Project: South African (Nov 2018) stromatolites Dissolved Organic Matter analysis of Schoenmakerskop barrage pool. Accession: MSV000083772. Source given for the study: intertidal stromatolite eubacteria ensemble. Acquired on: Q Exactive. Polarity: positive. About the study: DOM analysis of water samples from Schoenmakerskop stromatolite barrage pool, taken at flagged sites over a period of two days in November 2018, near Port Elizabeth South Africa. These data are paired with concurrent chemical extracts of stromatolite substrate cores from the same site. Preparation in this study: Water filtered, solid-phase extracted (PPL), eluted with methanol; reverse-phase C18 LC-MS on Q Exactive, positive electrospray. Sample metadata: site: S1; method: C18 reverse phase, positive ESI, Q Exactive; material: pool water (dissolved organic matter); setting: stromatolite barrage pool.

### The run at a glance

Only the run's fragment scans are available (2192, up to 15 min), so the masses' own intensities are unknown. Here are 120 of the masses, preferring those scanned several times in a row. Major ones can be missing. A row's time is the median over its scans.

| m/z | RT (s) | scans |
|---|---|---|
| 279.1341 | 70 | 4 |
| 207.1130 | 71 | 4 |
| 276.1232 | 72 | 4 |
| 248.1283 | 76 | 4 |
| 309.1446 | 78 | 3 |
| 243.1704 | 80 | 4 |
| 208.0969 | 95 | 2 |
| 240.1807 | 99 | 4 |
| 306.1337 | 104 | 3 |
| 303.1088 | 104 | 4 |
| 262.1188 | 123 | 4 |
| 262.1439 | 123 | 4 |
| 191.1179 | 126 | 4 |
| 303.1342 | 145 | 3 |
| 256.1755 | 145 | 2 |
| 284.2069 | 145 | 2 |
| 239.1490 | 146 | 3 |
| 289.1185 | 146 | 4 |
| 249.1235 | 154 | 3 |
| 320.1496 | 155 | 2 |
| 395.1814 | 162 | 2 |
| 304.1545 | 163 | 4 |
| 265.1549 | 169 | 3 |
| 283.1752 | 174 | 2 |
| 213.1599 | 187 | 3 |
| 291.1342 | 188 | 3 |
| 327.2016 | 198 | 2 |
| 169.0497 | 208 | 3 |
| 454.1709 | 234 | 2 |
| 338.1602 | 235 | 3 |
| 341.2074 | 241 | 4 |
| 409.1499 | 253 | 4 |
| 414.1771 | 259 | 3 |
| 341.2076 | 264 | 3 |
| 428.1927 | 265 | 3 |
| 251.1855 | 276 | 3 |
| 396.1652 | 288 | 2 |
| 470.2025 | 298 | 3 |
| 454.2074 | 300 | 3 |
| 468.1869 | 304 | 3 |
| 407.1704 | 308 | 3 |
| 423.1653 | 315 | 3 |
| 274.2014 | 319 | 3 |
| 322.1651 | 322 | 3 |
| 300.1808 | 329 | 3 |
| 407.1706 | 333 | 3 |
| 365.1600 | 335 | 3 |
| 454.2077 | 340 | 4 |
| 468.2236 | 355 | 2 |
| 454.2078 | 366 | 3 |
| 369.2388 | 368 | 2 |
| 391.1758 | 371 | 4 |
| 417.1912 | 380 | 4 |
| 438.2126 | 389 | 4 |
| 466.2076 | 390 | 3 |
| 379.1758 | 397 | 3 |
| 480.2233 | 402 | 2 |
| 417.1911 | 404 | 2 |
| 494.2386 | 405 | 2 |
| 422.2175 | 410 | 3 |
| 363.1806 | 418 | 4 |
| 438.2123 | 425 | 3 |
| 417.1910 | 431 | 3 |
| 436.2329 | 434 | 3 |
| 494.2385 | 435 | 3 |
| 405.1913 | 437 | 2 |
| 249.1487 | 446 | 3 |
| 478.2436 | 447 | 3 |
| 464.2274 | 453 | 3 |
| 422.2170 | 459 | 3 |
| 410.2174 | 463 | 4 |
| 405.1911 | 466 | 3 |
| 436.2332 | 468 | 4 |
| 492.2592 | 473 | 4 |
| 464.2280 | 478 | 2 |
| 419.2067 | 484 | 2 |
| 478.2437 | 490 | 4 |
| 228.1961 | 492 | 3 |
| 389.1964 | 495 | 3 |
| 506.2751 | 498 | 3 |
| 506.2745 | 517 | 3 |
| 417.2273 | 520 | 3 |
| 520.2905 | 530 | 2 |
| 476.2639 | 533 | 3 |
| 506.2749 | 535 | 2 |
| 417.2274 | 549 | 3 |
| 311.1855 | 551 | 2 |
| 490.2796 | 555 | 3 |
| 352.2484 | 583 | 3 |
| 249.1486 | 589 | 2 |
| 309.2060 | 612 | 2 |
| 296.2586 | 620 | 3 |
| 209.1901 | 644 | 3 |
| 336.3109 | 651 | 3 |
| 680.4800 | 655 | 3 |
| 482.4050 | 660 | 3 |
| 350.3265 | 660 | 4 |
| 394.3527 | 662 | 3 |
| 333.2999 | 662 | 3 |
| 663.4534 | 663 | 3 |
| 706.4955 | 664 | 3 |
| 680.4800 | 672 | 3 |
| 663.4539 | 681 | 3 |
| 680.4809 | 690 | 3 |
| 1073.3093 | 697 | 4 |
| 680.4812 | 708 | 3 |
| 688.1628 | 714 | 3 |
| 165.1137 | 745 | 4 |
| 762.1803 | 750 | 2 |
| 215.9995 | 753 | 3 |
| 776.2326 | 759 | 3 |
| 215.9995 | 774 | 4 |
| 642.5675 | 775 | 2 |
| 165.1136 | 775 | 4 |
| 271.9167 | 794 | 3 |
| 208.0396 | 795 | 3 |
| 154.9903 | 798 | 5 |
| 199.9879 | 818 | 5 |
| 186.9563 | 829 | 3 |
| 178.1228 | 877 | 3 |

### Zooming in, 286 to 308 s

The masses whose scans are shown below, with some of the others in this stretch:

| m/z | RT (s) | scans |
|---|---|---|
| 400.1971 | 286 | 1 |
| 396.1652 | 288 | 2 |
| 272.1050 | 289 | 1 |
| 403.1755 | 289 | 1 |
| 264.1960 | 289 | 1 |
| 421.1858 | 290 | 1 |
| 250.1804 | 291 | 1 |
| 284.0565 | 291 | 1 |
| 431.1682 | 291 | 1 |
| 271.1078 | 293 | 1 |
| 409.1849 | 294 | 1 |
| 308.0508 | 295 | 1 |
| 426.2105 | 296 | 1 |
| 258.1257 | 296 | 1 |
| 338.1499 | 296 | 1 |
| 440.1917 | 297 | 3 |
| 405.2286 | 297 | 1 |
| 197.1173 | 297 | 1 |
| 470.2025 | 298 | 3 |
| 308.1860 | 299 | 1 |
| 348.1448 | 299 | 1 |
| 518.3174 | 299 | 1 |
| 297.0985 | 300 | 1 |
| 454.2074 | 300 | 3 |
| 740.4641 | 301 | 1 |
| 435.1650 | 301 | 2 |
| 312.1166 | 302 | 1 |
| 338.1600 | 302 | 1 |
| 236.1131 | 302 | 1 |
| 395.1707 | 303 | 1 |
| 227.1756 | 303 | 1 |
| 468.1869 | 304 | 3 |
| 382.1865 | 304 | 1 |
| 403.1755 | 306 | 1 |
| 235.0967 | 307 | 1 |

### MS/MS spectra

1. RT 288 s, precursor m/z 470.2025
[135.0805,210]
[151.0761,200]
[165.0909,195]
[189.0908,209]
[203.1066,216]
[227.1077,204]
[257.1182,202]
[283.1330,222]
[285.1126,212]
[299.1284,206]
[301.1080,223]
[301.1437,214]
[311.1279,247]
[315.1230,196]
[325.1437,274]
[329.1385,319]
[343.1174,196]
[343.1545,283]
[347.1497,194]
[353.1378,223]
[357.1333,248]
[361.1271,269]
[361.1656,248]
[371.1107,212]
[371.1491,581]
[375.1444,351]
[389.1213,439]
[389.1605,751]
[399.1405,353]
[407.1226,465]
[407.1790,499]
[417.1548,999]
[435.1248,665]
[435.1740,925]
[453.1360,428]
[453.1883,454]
Composition C22H32NO10+; not identified further. Estimated probability 0.97.
Peak assignments: 135.0805: C9H11O+; 151.0761: C9H11O2+; 165.0909: C10H13O2+; 189.0908: C12H13O2+; 203.1066: C13H15O2+; 301.1437: C18H21O4+; 311.1279: C19H19O4+; 325.1437: C20H21O4+; 329.1385: C19H21O5+; 343.1174: C19H19O6+; 343.1545: C20H23O5+; 347.1497: C19H23O6+; 353.1378: C21H21O5+; 357.1333: C20H21O6+; 361.1271: C19H21O7+; 361.1656: C20H25O6+; 371.1491: C21H23O6+; 375.1444: C20H23O7+; 389.1605: C21H25O7+; 407.1790: C17H29NO10+•; 417.1548: C22H25O8+ (loss of 2 H2O + NH3)

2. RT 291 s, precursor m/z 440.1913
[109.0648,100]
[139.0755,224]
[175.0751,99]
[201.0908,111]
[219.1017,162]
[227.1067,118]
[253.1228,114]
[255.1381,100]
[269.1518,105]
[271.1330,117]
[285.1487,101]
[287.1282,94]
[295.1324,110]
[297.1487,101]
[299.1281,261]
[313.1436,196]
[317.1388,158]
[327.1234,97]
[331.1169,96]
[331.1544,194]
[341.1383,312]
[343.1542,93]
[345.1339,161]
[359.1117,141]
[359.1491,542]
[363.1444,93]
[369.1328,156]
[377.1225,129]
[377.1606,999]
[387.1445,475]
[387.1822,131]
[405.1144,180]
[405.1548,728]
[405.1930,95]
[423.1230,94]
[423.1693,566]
Ion C21H30NO9+, likely [M+NH4]+ of C21H26O9; structure open. Estimated probability 0.97.
Peak assignments: 109.0648: C7H9O+; 139.0755: C8H11O2+; 175.0751: C11H11O2+; 201.0908: C13H13O2+; 219.1017: C13H15O3+; 227.1067: C15H15O2+; 255.1381: C17H19O2+; 271.1330: C17H19O3+; 285.1487: C18H21O3+; 287.1282: C17H19O4+; 295.1324: C19H19O3+; 297.1487: C19H21O3+; 299.1281: C18H19O4+; 313.1436: C19H21O4+; 317.1388: C18H21O5+; 327.1234: C19H19O5+; 331.1169: C18H19O6+; 331.1544: C19H23O5+; 341.1383: C20H21O5+; 343.1542: C20H23O5+; 345.1339: C19H21O6+; 359.1117: C19H19O7+; 359.1491: C20H23O6+; 363.1444: C19H23O7+ (loss of C2H7NO2); 369.1328: C21H21O6+; 377.1225: C19H21O8+; 377.1606: C20H25O7+ (loss of CH5NO2); 387.1445: C21H23O7+ (loss of 2 H2O + NH3); 405.1548: C21H25O8+ (loss of H2O + NH3)

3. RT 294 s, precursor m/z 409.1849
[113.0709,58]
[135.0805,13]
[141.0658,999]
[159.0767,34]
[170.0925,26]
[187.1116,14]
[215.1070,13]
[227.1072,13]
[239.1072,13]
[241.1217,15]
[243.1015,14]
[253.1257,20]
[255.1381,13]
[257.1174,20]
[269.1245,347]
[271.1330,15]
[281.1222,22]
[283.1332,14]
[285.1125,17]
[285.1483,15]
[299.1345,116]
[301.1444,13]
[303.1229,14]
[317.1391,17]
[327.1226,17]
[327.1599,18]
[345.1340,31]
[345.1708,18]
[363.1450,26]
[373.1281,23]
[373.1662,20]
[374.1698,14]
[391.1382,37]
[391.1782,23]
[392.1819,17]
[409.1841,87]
Fragments with one fitting formula: 141.0658 C6H9N2O2+, 113.0709 C5H9N2O+. No confident formula. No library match.

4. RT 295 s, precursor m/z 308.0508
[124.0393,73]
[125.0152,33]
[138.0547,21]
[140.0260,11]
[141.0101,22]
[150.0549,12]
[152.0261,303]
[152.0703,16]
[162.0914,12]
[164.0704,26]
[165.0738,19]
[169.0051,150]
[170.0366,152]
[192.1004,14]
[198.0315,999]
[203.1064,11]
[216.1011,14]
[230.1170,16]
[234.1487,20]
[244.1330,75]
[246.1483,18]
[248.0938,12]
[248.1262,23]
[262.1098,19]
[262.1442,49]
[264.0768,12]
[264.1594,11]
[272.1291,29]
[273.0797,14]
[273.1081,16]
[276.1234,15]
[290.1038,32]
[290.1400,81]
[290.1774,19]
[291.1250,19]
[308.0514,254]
Formula C15H14ClNO2S, ion [M+H]+. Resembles Clopidogrel carboxylic acid (O=C(O)C(c1ccccc1Cl)N1CCc2sccc2C1) but not peak for peak; possibly an isomer. Class: Carboxylic acids and derivatives.
Peak assignments: 125.0152: C7H6Cl+; 140.0260: C7H7ClN+; 141.0101: C7H6ClO+; 152.0261: C8H7ClN+; 169.0051: C8H6ClO2+; 170.0366: C8H9ClNO+; 198.0315: C9H9ClNO2+; 308.0514: C15H15ClNO2S+ precursor

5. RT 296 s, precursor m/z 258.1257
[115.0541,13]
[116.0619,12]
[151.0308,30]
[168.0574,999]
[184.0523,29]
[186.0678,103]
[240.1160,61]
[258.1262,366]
Ion C13H21ClNO2+, likely [M+H]+ of C13H20ClNO2; structure open. Estimated probability 0.97. Likely class: Benzene and substituted derivatives.
Possible structures for C13H20ClNO2 [M+H]+ (probability): CC(NC(C)(C)CO)C(O)c1ccc(Cl)cc1: 15%; CC(NC(C)(C)CO)C(O)c1cccc(Cl)c1: 13%; none of these: 72%
Peak assignments: 168.0574: C9H11ClN+ (loss of C4H10O2); 186.0678: C9H13ClNO+ (loss of C4H8O); 258.1262: C13H21ClNO2+ precursor

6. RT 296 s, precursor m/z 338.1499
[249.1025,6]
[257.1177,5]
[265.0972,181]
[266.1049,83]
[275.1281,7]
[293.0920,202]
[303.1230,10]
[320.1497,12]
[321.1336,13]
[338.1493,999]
Tentatively Zolpidem carboxylic acid, Cc1ccc2nc(-c3ccc(C(=O)O)cc3)c(CC(=O)N(C)C)n2c1 (C19H19N3O3, [M+H]+). Estimated probability 0.70. Likely class: Azoles.
Possible structures for C19H19N3O3 [M+H]+ (probability): Zolpidem carboxylic acid, Cc1ccc2nc(-c3ccc(C(=O)O)cc3)c(CC(=O)N(C)C)n2c1: 70%; Cc1ccc(-c2nc3ccc(C(=O)O)cn3c2CC(=O)N(C)C)cc1: 9%; none of these: 21%
Peak assignments: 265.0972: C16H13N2O2+ (loss of C3H7NO); 266.1049: C16H14N2O2+•; 293.0920: C17H13N2O3+ (loss of C2H7N); 338.1493: C19H20N3O3+ precursor

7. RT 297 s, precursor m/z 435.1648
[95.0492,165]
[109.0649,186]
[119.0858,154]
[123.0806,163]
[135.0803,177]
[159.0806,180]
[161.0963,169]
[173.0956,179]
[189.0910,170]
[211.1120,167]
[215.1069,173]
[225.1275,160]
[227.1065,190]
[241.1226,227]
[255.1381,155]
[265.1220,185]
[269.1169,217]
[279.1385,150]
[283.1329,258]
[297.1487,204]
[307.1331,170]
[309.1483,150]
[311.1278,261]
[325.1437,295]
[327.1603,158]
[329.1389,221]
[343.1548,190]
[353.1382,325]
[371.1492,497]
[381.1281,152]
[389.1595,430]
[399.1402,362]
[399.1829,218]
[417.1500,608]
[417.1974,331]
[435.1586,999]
Mass differences fit CH2O2 to 389.1595, CH2O2 + H2O to 371.1492. Fragments with one fitting formula: 135.0803 C9H11O+, 123.0806 C8H11O+, 119.0858 C9H11+, 109.0649 C7H9O+, 95.0492 C6H7O+. No confident formula. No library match.

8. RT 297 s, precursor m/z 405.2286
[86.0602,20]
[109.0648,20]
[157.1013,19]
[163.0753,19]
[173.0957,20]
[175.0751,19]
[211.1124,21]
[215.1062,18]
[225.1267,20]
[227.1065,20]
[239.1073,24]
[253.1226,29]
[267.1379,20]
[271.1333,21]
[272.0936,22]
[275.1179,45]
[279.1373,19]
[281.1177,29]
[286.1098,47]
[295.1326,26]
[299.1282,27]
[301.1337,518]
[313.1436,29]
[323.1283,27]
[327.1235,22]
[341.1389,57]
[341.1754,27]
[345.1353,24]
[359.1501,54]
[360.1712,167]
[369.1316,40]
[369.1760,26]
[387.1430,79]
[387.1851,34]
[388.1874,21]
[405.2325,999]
Reads as metal adduct ion. Estimated probability 0.63.

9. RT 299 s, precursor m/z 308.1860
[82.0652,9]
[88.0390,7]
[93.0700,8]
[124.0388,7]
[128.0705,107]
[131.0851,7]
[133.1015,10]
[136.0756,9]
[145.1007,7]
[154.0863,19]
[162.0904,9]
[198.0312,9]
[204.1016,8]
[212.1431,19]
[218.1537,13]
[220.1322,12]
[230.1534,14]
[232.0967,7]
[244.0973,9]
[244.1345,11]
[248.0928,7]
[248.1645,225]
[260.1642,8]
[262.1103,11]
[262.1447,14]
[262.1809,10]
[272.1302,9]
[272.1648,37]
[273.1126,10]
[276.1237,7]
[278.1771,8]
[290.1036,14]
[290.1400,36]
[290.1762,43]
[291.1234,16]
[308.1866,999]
Ion C17H26NO4+, likely [M+H]+ of C17H25NO4; structure open. Estimated probability 0.76.
Peak assignments: 128.0705: C6H10NO2+; 133.1015: C10H13+; 154.0863: C8H12NO2+; 212.1431: C15H18N+; 218.1537: C14H20NO+ (loss of C3H6O3); 220.1322: C13H18NO2+ (loss of C4H8O2); 230.1534: C15H20NO+ (loss of C2H6O3); 248.1645: C15H22NO2+ (loss of C2H4O2); 262.1447: C15H20NO3+ (loss of C2H6O); 262.1809: C16H24NO2+ (loss of CH2O2); 272.1648: C17H22NO2+ (loss of 2 H2O); 308.1866: C17H26NO4+ precursor

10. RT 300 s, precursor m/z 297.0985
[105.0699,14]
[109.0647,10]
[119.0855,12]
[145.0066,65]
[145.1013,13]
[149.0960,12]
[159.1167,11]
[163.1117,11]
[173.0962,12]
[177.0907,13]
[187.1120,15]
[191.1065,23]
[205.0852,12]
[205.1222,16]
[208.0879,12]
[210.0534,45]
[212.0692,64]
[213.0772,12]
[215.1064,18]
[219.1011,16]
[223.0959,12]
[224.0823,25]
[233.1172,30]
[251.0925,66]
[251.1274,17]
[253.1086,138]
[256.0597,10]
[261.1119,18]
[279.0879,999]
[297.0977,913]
Tentatively 4-Carboxynevirapine, O=C1Nc2c(C(=O)O)ccnc2N(C2CC2)c2ncccc21 (C15H12N4O3, [M+H]+). Estimated probability 0.57.
Possible structures for C15H12N4O3 [M+H]+ (probability): 4-Carboxynevirapine, O=C1Nc2c(C(=O)O)ccnc2N(C2CC2)c2ncccc21: 57%; none of these: 43%
Peak assignments: 251.0925: C14H11N4O+ (loss of CH2O2); 253.1086: C14H13N4O+ (loss of CO2); 279.0879: C15H11N4O2+ (loss of H2O); 297.0977: C15H13N4O3+ precursor

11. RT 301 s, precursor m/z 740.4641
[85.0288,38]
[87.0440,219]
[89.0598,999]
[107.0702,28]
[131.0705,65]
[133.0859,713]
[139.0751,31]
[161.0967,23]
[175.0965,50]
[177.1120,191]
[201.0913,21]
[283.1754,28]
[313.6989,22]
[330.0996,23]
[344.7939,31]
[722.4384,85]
Likely HO-PEG16-OH, OCCOCCOCCOCCOCCOCCOCCOCCOCCOCCOCCOCCOCCOCCOCCOCCO (C32H66O17, [M+NH4]+). Estimated probability 0.83. Likely class: Organooxygen compounds.
Possible structures for C32H66O17 [M+NH4]+ (probability): HO-PEG16-OH, OCCOCCOCCOCCOCCOCCOCCOCCOCCOCCOCCOCCOCCOCCOCCOCCO: 83%; none of these: 17%
Peak assignments: 87.0440: C4H7O2+; 89.0598: C4H9O2+; 131.0705: C6H11O3+; 133.0859: C6H13O3+; 175.0965: C8H15O4+; 177.1120: C8H17O4+

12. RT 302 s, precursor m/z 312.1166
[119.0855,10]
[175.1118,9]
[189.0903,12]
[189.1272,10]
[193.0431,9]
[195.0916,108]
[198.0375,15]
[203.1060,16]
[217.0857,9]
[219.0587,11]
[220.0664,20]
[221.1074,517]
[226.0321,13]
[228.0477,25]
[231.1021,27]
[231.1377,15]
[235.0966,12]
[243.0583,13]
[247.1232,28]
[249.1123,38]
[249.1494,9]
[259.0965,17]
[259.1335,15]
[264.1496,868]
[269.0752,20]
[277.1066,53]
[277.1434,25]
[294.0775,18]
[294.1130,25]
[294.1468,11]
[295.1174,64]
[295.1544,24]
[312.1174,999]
Likely 6-piperazin-1-ylbenzo[b][1,4]benzothiazepine 11-oxide, O=S1c2ccccc2N=C(N2CCNCC2)c2ccccc21 (C17H17N3OS, [M+H]+). Estimated probability 0.72.
Possible structures for C17H17N3OS [M+H]+ (probability): 6-piperazin-1-ylbenzo[b][1,4]benzothiazepine 11-oxide, O=S1c2ccccc2N=C(N2CCNCC2)c2ccccc21: 72%; none of these: 28%
Peak assignments: 195.0916: C13H11N2+; 221.1074: C15H13N2+ (loss of C2H5NOS); 264.1496: C17H18N3+ (loss of OS); 312.1174: C17H18N3OS+ precursor

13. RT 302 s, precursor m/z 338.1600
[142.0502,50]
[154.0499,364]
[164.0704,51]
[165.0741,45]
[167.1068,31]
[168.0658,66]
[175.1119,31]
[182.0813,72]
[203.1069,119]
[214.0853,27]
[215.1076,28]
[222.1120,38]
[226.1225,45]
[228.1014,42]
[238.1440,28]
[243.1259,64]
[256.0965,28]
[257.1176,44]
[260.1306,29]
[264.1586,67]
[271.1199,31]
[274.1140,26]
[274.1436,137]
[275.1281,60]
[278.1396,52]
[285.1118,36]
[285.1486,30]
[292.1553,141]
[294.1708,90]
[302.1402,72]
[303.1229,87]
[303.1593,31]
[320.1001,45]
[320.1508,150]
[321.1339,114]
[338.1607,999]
Ion C17H24NO6+, likely [M+H]+ of C17H23NO6; structure open. Estimated probability 0.86.
Peak assignments: 142.0502: C6H8NO3+; 154.0499: C7H8NO3+; 164.0704: C9H10NO2+; 167.1068: C10H15O2+; 168.0658: C8H10NO3+; 175.1119: C12H15O+; 182.0813: C9H12NO3+; 203.1069: C13H15O2+; 222.1120: C12H16NO3+; 226.1225: C15H16NO+; 228.1014: C14H14NO2+; 238.1440: C13H20NO3+; 243.1259: C15H17NO2+•; 256.0965: C15H14NO3+; 257.1176: C16H17O3+; 264.1586: C15H22NO3+ (loss of C2H2O3); 274.1436: C16H20NO3+ (loss of CH2O2 + H2O); 275.1281: C16H19O4+ (loss of CH5NO2); 278.1396: C15H20NO4+ (loss of C2H4O2); 285.1118: C17H17O4+ (loss of 2 H2O + NH3); 292.1553: C16H22NO4+ (loss of CH2O2); 294.1708: C16H24NO4+ (loss of CO2); 303.1229: C17H19O5+ (loss of H2O + NH3); 321.1339: C17H21O6+ (loss of NH3); 338.1607: C17H24NO6+ precursor

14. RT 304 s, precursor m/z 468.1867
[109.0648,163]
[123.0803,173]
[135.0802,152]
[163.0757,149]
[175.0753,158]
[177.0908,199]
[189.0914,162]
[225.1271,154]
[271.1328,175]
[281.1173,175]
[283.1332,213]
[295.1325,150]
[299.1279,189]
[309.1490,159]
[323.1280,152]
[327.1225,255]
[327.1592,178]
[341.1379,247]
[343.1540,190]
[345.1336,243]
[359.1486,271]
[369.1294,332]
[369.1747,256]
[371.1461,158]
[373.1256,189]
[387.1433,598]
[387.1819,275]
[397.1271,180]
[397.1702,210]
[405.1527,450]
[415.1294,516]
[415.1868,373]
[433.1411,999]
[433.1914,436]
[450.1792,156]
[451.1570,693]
Ion C22H30NO10+, likely [M+NH4]+ of C22H26O10; structure open.

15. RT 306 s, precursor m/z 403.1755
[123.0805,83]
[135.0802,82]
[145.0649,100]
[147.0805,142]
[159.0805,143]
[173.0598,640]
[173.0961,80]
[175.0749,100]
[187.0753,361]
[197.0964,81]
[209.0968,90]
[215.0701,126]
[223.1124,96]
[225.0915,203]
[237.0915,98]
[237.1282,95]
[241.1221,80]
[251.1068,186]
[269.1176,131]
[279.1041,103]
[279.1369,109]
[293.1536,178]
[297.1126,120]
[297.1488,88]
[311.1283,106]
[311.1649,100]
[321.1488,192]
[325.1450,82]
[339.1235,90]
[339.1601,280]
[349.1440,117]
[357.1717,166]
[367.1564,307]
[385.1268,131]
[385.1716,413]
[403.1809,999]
Mass differences fit 3 H2O to 349.1440, CH2O2 + H2O to 339.1601, C6H10O5 to 241.1221, C6H12O6 to 223.1124. Fragments with one fitting formula: 135.0802 C9H11O+, 123.0805 C8H11O+. No confident formula. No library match.

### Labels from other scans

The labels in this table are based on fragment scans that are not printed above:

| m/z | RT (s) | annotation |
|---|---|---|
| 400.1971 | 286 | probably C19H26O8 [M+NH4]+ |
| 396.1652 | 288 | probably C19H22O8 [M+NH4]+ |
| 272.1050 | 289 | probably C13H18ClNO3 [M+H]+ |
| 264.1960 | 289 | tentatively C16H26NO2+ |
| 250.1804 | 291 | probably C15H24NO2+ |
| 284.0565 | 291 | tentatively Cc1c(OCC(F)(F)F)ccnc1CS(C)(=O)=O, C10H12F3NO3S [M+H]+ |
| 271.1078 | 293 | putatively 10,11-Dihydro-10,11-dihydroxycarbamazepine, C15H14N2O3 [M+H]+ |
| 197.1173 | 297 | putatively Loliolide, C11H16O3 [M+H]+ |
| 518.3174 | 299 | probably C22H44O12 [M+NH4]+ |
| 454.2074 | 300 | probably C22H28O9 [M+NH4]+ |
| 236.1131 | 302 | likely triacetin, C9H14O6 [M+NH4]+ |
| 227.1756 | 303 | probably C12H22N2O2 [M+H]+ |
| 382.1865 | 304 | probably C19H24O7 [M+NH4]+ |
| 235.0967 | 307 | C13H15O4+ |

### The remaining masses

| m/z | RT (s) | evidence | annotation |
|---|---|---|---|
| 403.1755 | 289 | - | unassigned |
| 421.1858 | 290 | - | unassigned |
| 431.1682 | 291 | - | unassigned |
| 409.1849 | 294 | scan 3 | unassigned |
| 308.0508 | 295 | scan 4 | tentatively Clopidogrel carboxylic acid or an isomer, C15H14ClNO2S [M+H]+ |
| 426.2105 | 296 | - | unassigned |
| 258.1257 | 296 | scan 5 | probably C13H20ClNO2 [M+H]+ |
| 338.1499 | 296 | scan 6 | tentatively Zolpidem carboxylic acid, C19H19N3O3 [M+H]+ |
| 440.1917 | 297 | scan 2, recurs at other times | probably C21H26O9 [M+NH4]+ (perhaps background, or a peak's tail) |
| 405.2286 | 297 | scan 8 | probably a metal adduct ion |
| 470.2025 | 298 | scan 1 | C22H32NO10+ |
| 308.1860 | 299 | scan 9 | probably C17H25NO4 [M+H]+ |
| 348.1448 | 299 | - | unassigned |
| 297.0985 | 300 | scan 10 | tentatively 4-Carboxynevirapine, C15H12N4O3 [M+H]+ |
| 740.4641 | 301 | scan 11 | likely HO-PEG16-OH, C32H66O17 [M+NH4]+, usually a lab contaminant |
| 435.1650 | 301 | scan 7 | unassigned |
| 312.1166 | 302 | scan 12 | likely 6-piperazin-1-ylbenzo[b][1,4]benzothiazepine 11-oxide, C17H17N3OS [M+H]+ |
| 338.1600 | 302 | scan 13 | probably C17H23NO6 [M+H]+ |
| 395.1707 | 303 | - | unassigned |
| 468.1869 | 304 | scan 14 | probably C22H26O10 [M+NH4]+ |
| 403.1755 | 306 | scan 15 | unassigned |